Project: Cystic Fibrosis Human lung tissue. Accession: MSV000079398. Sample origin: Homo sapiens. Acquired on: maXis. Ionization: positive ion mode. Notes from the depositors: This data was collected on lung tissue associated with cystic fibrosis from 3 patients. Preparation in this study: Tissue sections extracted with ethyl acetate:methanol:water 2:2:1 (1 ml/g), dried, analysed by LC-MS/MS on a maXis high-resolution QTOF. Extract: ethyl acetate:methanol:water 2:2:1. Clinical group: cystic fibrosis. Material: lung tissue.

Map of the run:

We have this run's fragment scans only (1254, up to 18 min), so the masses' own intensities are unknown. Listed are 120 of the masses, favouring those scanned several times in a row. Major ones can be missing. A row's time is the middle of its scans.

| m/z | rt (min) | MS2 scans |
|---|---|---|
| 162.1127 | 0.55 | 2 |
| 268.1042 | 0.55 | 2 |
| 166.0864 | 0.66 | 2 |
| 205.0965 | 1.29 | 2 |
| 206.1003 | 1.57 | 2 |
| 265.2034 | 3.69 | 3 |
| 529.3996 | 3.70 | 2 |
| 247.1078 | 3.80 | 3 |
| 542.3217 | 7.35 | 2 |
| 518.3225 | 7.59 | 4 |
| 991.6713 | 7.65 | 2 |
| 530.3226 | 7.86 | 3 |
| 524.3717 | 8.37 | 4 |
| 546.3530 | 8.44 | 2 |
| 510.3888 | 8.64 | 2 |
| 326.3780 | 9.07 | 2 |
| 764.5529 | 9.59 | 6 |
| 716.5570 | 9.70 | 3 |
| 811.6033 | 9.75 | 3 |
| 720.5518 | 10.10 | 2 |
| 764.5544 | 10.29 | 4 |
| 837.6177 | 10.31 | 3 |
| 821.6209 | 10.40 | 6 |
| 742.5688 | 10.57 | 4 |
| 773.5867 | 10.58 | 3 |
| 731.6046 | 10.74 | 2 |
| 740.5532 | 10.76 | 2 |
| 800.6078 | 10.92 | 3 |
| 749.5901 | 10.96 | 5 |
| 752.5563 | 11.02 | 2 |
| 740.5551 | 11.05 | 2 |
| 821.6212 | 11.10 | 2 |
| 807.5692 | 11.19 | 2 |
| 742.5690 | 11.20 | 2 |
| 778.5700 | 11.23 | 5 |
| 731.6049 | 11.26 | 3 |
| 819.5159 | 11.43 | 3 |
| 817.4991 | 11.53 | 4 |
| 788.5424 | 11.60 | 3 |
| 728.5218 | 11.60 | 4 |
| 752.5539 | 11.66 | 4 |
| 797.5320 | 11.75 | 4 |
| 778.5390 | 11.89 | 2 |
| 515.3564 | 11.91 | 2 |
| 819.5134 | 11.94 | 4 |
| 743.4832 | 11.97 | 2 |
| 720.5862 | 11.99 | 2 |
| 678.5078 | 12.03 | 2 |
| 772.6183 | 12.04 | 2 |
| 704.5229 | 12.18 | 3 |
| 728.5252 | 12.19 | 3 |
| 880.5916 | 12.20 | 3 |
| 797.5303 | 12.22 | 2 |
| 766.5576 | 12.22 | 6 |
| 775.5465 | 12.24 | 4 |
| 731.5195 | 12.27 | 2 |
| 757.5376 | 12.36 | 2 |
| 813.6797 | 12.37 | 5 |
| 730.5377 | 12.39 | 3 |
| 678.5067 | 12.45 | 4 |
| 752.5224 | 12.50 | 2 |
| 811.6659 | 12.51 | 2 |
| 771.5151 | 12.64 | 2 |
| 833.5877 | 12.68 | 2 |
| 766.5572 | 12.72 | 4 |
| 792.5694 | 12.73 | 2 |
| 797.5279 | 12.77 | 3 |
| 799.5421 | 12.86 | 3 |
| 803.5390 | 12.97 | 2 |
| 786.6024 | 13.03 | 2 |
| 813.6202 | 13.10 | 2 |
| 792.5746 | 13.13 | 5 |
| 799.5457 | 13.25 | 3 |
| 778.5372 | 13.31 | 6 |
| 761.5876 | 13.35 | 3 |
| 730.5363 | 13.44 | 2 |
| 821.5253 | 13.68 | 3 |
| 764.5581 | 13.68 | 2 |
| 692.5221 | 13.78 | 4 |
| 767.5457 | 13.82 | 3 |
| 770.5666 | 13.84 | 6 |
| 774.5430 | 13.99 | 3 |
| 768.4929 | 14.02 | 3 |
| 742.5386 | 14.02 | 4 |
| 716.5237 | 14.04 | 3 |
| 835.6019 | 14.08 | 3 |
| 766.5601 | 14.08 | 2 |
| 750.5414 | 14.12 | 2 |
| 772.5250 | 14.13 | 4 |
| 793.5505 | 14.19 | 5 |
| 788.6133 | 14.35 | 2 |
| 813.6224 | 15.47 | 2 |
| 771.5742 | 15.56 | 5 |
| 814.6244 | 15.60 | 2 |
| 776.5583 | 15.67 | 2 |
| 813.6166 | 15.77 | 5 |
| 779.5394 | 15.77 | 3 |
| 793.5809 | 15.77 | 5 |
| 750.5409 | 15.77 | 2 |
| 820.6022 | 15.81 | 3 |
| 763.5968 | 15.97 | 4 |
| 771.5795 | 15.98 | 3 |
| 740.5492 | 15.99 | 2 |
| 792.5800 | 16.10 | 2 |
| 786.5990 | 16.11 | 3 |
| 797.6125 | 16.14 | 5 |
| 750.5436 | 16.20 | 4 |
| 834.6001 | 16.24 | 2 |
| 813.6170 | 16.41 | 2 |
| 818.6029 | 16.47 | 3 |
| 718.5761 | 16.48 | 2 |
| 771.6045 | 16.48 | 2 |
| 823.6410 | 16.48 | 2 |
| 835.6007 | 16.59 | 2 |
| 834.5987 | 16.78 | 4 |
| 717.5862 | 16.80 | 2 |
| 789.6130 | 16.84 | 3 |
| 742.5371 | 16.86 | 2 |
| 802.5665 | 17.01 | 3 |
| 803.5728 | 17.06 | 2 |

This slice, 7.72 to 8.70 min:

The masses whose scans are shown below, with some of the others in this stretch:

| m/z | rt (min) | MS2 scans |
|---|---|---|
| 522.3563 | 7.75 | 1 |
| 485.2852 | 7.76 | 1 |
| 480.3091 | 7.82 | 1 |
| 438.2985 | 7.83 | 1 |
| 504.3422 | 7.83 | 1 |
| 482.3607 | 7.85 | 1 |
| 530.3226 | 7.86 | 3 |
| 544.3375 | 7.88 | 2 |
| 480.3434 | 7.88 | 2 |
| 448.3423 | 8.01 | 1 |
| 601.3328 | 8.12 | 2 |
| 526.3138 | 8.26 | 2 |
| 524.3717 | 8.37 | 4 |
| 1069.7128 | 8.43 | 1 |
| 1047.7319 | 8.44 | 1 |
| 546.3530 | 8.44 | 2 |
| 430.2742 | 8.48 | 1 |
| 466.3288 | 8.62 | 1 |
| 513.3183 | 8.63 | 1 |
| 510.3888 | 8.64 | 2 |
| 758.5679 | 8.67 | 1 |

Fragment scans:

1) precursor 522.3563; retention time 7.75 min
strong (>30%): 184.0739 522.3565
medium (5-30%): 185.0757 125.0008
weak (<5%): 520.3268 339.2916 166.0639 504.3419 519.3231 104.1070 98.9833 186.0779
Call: Composition C26H53NO7P+; not identified further. Confidence 1.00. Likely class: Glycerophospholipids.

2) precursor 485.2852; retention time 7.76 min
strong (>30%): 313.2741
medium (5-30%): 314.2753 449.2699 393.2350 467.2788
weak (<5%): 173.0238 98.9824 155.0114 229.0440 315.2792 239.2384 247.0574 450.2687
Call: C22H45O9P, seen as [M+H]+: LPG 16:0. The spectrum gives chain length, not branching or attachment site.
Assigned peaks:
  239.2384: C16H31O+
  313.2741: C19H37O3+
  449.2699: C22H42O7P+ (2 H2O lost)

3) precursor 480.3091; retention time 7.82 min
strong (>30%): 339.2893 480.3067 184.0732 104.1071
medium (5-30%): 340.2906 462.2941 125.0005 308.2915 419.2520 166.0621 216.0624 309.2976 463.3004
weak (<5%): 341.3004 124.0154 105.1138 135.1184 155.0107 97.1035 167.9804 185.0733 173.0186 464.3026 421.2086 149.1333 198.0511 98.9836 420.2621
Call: Composition C23H47NO7P+; not identified further. Confidence 1.00. Likely class: Glycerophospholipids.
Assigned peaks:
  104.1071: C5H14NO+
  124.0154: C2H7NO3P+
  166.0621: C5H13NO3P+
  216.0624: C5H15NO6P+
  308.2915: C20H38NO+
  339.2893: C21H39O3+
  419.2520: C21H40O6P+ (C2H7NO lost)
  462.2941: C23H45NO6P+ (H2O lost)
  480.3067: C23H47NO7P+ precursor

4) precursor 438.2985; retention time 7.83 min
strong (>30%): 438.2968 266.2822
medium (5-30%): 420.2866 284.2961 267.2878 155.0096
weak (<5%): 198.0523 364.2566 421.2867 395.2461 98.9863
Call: C21H44NO6P, [M+H]+: LPE O-16:1 or an isomer (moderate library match). Double-bond position and branching are not determined.
Assigned peaks:
  155.0096: C3H8O5P+
  198.0523: C5H13NO5P+
  266.2822: C18H36N+
  284.2961: C18H38NO+
  420.2866: C21H43NO5P+ (H2O lost)
  438.2968: C21H45NO6P+ precursor

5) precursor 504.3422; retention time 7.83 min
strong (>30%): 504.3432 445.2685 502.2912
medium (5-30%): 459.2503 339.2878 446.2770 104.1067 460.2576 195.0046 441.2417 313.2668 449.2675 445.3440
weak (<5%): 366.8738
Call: Composition C24H52NNaO6P+; not identified further. This scan alone may not settle the call.

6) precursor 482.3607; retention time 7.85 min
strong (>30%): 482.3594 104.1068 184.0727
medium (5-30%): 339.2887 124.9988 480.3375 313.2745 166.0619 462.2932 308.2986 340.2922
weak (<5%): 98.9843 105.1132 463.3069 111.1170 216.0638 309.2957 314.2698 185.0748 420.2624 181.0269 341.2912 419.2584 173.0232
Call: Likely the lipid LPC O-16:0 (C24H52NO6P, [M+H]+). Confidence 0.73.
Assigned peaks:
  98.9843: H4O4P+
  104.1068: C5H14NO+
  111.1170: C8H15+
  166.0619: C5H13NO3P+
  313.2745: C19H37O3+
  314.2698: C18H36NO3+
  339.2887: C21H39O3+
  482.3594: C24H53NO6P+ precursor

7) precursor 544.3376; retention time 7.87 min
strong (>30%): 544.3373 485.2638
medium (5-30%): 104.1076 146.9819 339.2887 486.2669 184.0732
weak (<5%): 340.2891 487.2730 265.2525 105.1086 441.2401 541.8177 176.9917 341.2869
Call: Likely formula C26H52NO7P ([M+Na]+, ion C26H52NNaO7P+). Confidence 0.94. Likely class: Glycerophospholipids.
Assigned peaks:
  104.1076: C5H14NO+
  485.2638: C23H43NaO7P+ (C3H9N lost)
  544.3373: C26H52NNaO7P+ precursor

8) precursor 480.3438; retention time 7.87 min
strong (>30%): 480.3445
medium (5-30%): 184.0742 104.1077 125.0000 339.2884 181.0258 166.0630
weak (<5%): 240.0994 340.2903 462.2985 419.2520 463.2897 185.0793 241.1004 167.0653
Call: Likely formula C24H50NO6P ([M+H]+, ion C24H51NO6P+). Confidence 0.96. Likely class: Glycerophospholipids.
Assigned peaks:
  104.1077: C5H14NO+
  166.0630: C5H13NO3P+
  181.0258: C5H10O5P+
  339.2884: C21H39O3+
  480.3445: C24H51NO6P+ precursor

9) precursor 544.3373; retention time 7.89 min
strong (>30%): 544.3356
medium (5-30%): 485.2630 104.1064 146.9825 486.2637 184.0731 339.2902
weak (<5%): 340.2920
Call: Likely formula C26H52NO7P ([M+Na]+, ion C26H52NNaO7P+). Confidence 0.97. Likely class: Glycerophospholipids.
Assigned peaks:
  104.1064: C5H14NO+
  485.2630: C23H43NaO7P+ (C3H9N lost)
  544.3356: C26H52NNaO7P+ precursor

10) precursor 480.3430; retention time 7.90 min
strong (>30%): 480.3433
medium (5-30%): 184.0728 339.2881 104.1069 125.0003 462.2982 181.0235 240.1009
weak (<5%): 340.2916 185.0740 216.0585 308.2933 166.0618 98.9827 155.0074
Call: Likely formula C24H50NO6P ([M+H]+, ion C24H51NO6P+). Confidence 0.94.
Assigned peaks:
  98.9827: H4O4P+
  104.1069: C5H14NO+
  166.0618: C5H13NO3P+
  308.2933: C20H38NO+
  339.2881: C21H39O3+
  480.3433: C24H51NO6P+ precursor

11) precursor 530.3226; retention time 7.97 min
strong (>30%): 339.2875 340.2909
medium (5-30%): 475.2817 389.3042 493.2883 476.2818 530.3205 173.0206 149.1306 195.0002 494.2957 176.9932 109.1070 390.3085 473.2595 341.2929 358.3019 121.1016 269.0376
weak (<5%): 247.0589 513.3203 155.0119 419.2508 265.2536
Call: Tentatively the lipid LPE 22:4 (C27H48NO7P, [M+H]+). Confidence 0.54.
Assigned peaks:
  121.1016: C9H13+
  173.0206: C3H10O6P+
  176.9932: C5H6O5P+
  265.2536: C18H33O+
  339.2875: C21H39O3+
  389.3042: C25H41O3+
  419.2508: C21H40O6P+
  475.2817: C24H44O7P+ (C3H5N lost)
  476.2818: C23H43NO7P+ (C4H6 lost)
  530.3205: C27H49NO7P+ precursor

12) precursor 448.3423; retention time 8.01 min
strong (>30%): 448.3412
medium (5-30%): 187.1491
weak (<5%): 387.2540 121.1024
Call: Ion formula probably C27H46NO4+. Confidence 0.55.
Assigned peaks:
  121.1024: C9H13+
  187.1491: C14H19+
  448.3412: C27H46NO4+ precursor

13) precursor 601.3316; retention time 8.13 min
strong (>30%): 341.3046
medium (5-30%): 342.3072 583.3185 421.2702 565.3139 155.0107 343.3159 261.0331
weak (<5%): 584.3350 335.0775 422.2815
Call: Likely the lipid LPI 18:0 (C27H53O12P, [M+H]+). Confidence 0.79.
Assigned peaks:
  155.0107: C3H8O5P+
  341.3046: C21H41O3+
  421.2702: C21H42O6P+
  565.3139: C27H50O10P+ (2 H2O lost)
  583.3185: C27H52O11P+ (H2O lost)

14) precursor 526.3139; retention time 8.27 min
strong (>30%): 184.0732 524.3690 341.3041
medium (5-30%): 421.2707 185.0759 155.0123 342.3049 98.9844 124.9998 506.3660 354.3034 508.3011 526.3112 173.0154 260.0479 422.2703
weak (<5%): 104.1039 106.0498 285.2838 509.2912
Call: Tentatively the lipid LPS 18:0 (C24H48NO9P, [M+H]+). Confidence 0.56.
Assigned peaks:
  98.9844: H4O4P+
  106.0498: C3H8NO3+
  341.3041: C21H41O3+
  421.2707: C21H42O6P+
  508.3011: C24H47NO8P+ (H2O lost)
  526.3112: C24H49NO9P+ precursor

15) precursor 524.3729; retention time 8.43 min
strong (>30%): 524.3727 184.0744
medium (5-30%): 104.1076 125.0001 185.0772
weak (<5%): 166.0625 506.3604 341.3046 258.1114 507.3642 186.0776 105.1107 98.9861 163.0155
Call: Lipid: LPC 18:0 (C26H54NO7P, [M+H]+). Branching and the place of the chain on the backbone are not determined.
Assigned peaks:
  104.1076: C5H14NO+
  166.0625: C5H13NO3P+
  506.3604: C26H53NO6P+ (H2O lost)
  524.3727: C26H55NO7P+ precursor

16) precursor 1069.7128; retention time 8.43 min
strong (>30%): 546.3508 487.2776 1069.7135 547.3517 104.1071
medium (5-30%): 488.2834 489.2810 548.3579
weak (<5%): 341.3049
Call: Comes out with scan 15, and the two masses fit one molecule, C26H54NO7P, as [M+H]+ there and [2M+Na]+ here. That would make the ion C52H108N2NaO14P2+.

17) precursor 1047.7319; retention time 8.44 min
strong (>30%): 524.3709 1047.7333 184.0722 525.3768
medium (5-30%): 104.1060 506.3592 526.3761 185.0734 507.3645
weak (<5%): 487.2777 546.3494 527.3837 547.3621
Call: Comes out with scan 15, and the two masses fit one molecule, C26H54NO7P, as [M+H]+ there and [2M+H]+ here. The ion is then C52H109N2O14P2+.

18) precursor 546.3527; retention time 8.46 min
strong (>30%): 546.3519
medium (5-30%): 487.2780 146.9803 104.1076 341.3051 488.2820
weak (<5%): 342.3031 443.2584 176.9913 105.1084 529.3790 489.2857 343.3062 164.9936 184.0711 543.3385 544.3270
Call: Appears at about the same time as scan 15, and the two masses fit one molecule, C26H54NO7P, as [M+H]+ there and [M+Na]+ here. Tentative: LPC 18:0 (C26H54NO7P, [M+Na]+).
Assigned peaks:
  104.1076: C5H14NO+
  176.9913: C3H7NaO5P+
  341.3051: C21H41O3+
  487.2780: C23H45NaO7P+ (C3H9N lost)
  546.3519: C26H54NNaO7P+ precursor

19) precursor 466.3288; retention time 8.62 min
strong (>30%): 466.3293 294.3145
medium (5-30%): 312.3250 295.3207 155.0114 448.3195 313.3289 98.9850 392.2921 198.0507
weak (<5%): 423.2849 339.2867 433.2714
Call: Likely formula C23H48NO6P ([M+H]+, ion C23H49NO6P+). Confidence 0.97.
Ranked candidates for C23H48NO6P [M+H]+:
  CCCCCCCCC=CCCCCCCCCNCCOP(=O)(O)OCC(O)CO (in silico) 9%
  other 91%
Assigned peaks:
  98.9850: H4O4P+
  198.0507: C5H13NO5P+
  294.3145: C20H40N+
  312.3250: C20H42NO+
  339.2867: C21H39O3+
  392.2921: C20H43NO4P+ (C3H6O2 lost)
  423.2849: C21H44O6P+ (C2H5N lost)
  448.3195: C23H47NO5P+ (H2O lost)
  466.3293: C23H49NO6P+ precursor

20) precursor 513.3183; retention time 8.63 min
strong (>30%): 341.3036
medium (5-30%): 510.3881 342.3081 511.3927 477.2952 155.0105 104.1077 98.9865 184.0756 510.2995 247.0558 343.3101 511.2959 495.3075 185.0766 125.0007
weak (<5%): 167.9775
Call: Likely the lipid LPG 18:0 (C24H49O9P, [M+H]+). Confidence 0.79.
Assigned peaks:
  155.0105: C3H8O5P+
  341.3036: C21H41O3+
  477.2952: C24H46O7P+ (2 H2O lost)
  495.3075: C24H48O8P+ (H2O lost)

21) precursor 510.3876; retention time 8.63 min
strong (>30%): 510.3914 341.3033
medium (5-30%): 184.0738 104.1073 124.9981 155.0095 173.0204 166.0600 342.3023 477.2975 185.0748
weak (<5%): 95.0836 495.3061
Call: Likely formula C26H56NO6P ([M+H]+, ion C26H57NO6P+). Confidence 0.98. Likely class: Glycerophospholipids.
Assigned peaks:
  104.1073: C5H14NO+
  155.0095: C3H8O5P+
  173.0204: C3H10O6P+
  341.3033: C21H41O3+
  342.3023: C20H40NO3+
  510.3914: C26H57NO6P+ precursor

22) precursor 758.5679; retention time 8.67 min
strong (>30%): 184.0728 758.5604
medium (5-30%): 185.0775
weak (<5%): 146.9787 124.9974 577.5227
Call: Lipid PC 34:2 (C42H80NO8P, [M+H]+); chains and positions are not fixed. Confidence 0.97.

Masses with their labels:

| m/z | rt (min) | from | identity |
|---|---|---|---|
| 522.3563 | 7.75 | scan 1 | C26H53NO7P+ |
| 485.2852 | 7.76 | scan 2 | putatively LPG 16:0, C22H45O9P [M+H]+ |
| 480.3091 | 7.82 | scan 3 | C23H47NO7P+ |
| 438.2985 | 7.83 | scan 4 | tentatively LPE O-16:1 or an isomer, C21H44NO6P [M+H]+ |
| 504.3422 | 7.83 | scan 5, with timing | probably [M+Na]+ of the molecule that gives 482.3607 (likely LPC O-16:0) |
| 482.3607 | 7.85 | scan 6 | likely LPC O-16:0, C24H52NO6P [M+H]+ |
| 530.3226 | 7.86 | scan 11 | tentatively LPE 22:4, C27H48NO7P [M+H]+ |
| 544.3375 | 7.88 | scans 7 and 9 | probably C26H52NO7P [M+Na]+ |
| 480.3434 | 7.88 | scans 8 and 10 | probably C24H50NO6P [M+H]+ |
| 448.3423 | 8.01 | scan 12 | tentatively C27H46NO4+ |
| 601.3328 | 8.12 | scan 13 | likely LPI 18:0, C27H53O12P [M+H]+ |
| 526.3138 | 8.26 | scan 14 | tentatively LPS 18:0, C24H48NO9P [M+H]+ |
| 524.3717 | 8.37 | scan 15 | LPC 18:0, C26H54NO7P [M+H]+ |
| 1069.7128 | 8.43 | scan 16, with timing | probably [2M+Na]+ of the molecule that gives 524.3717 (LPC 18:0) |
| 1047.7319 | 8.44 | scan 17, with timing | probably [2M+H]+ of the molecule that gives 524.3717 (LPC 18:0) |
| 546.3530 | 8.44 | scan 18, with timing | probably [M+Na]+ of the molecule that gives 524.3717 (LPC 18:0) |
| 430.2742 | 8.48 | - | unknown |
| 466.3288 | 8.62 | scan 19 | probably C23H48NO6P [M+H]+ |
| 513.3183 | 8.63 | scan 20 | likely LPG 18:0, C24H49O9P [M+H]+ |
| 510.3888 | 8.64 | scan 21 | probably C26H56NO6P [M+H]+ |
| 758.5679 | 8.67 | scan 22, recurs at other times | PC 34:2, C42H80NO8P [M+H]+ (perhaps background, or a peak's tail) |

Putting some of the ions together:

- At 7.85 min, 2 masses probably come from one molecule, likely LPC O-16:0 (C24H52NO6P): 482.3607 [M+H]+ and 504.3422 [M+Na]+.
- At 8.37 min, 4 masses probably come from one molecule, LPC 18:0 (C26H54NO7P): 524.3717 [M+H]+, 546.3530 [M+Na]+, 1047.7319 [2M+H]+ and 1069.7128 [2M+Na]+.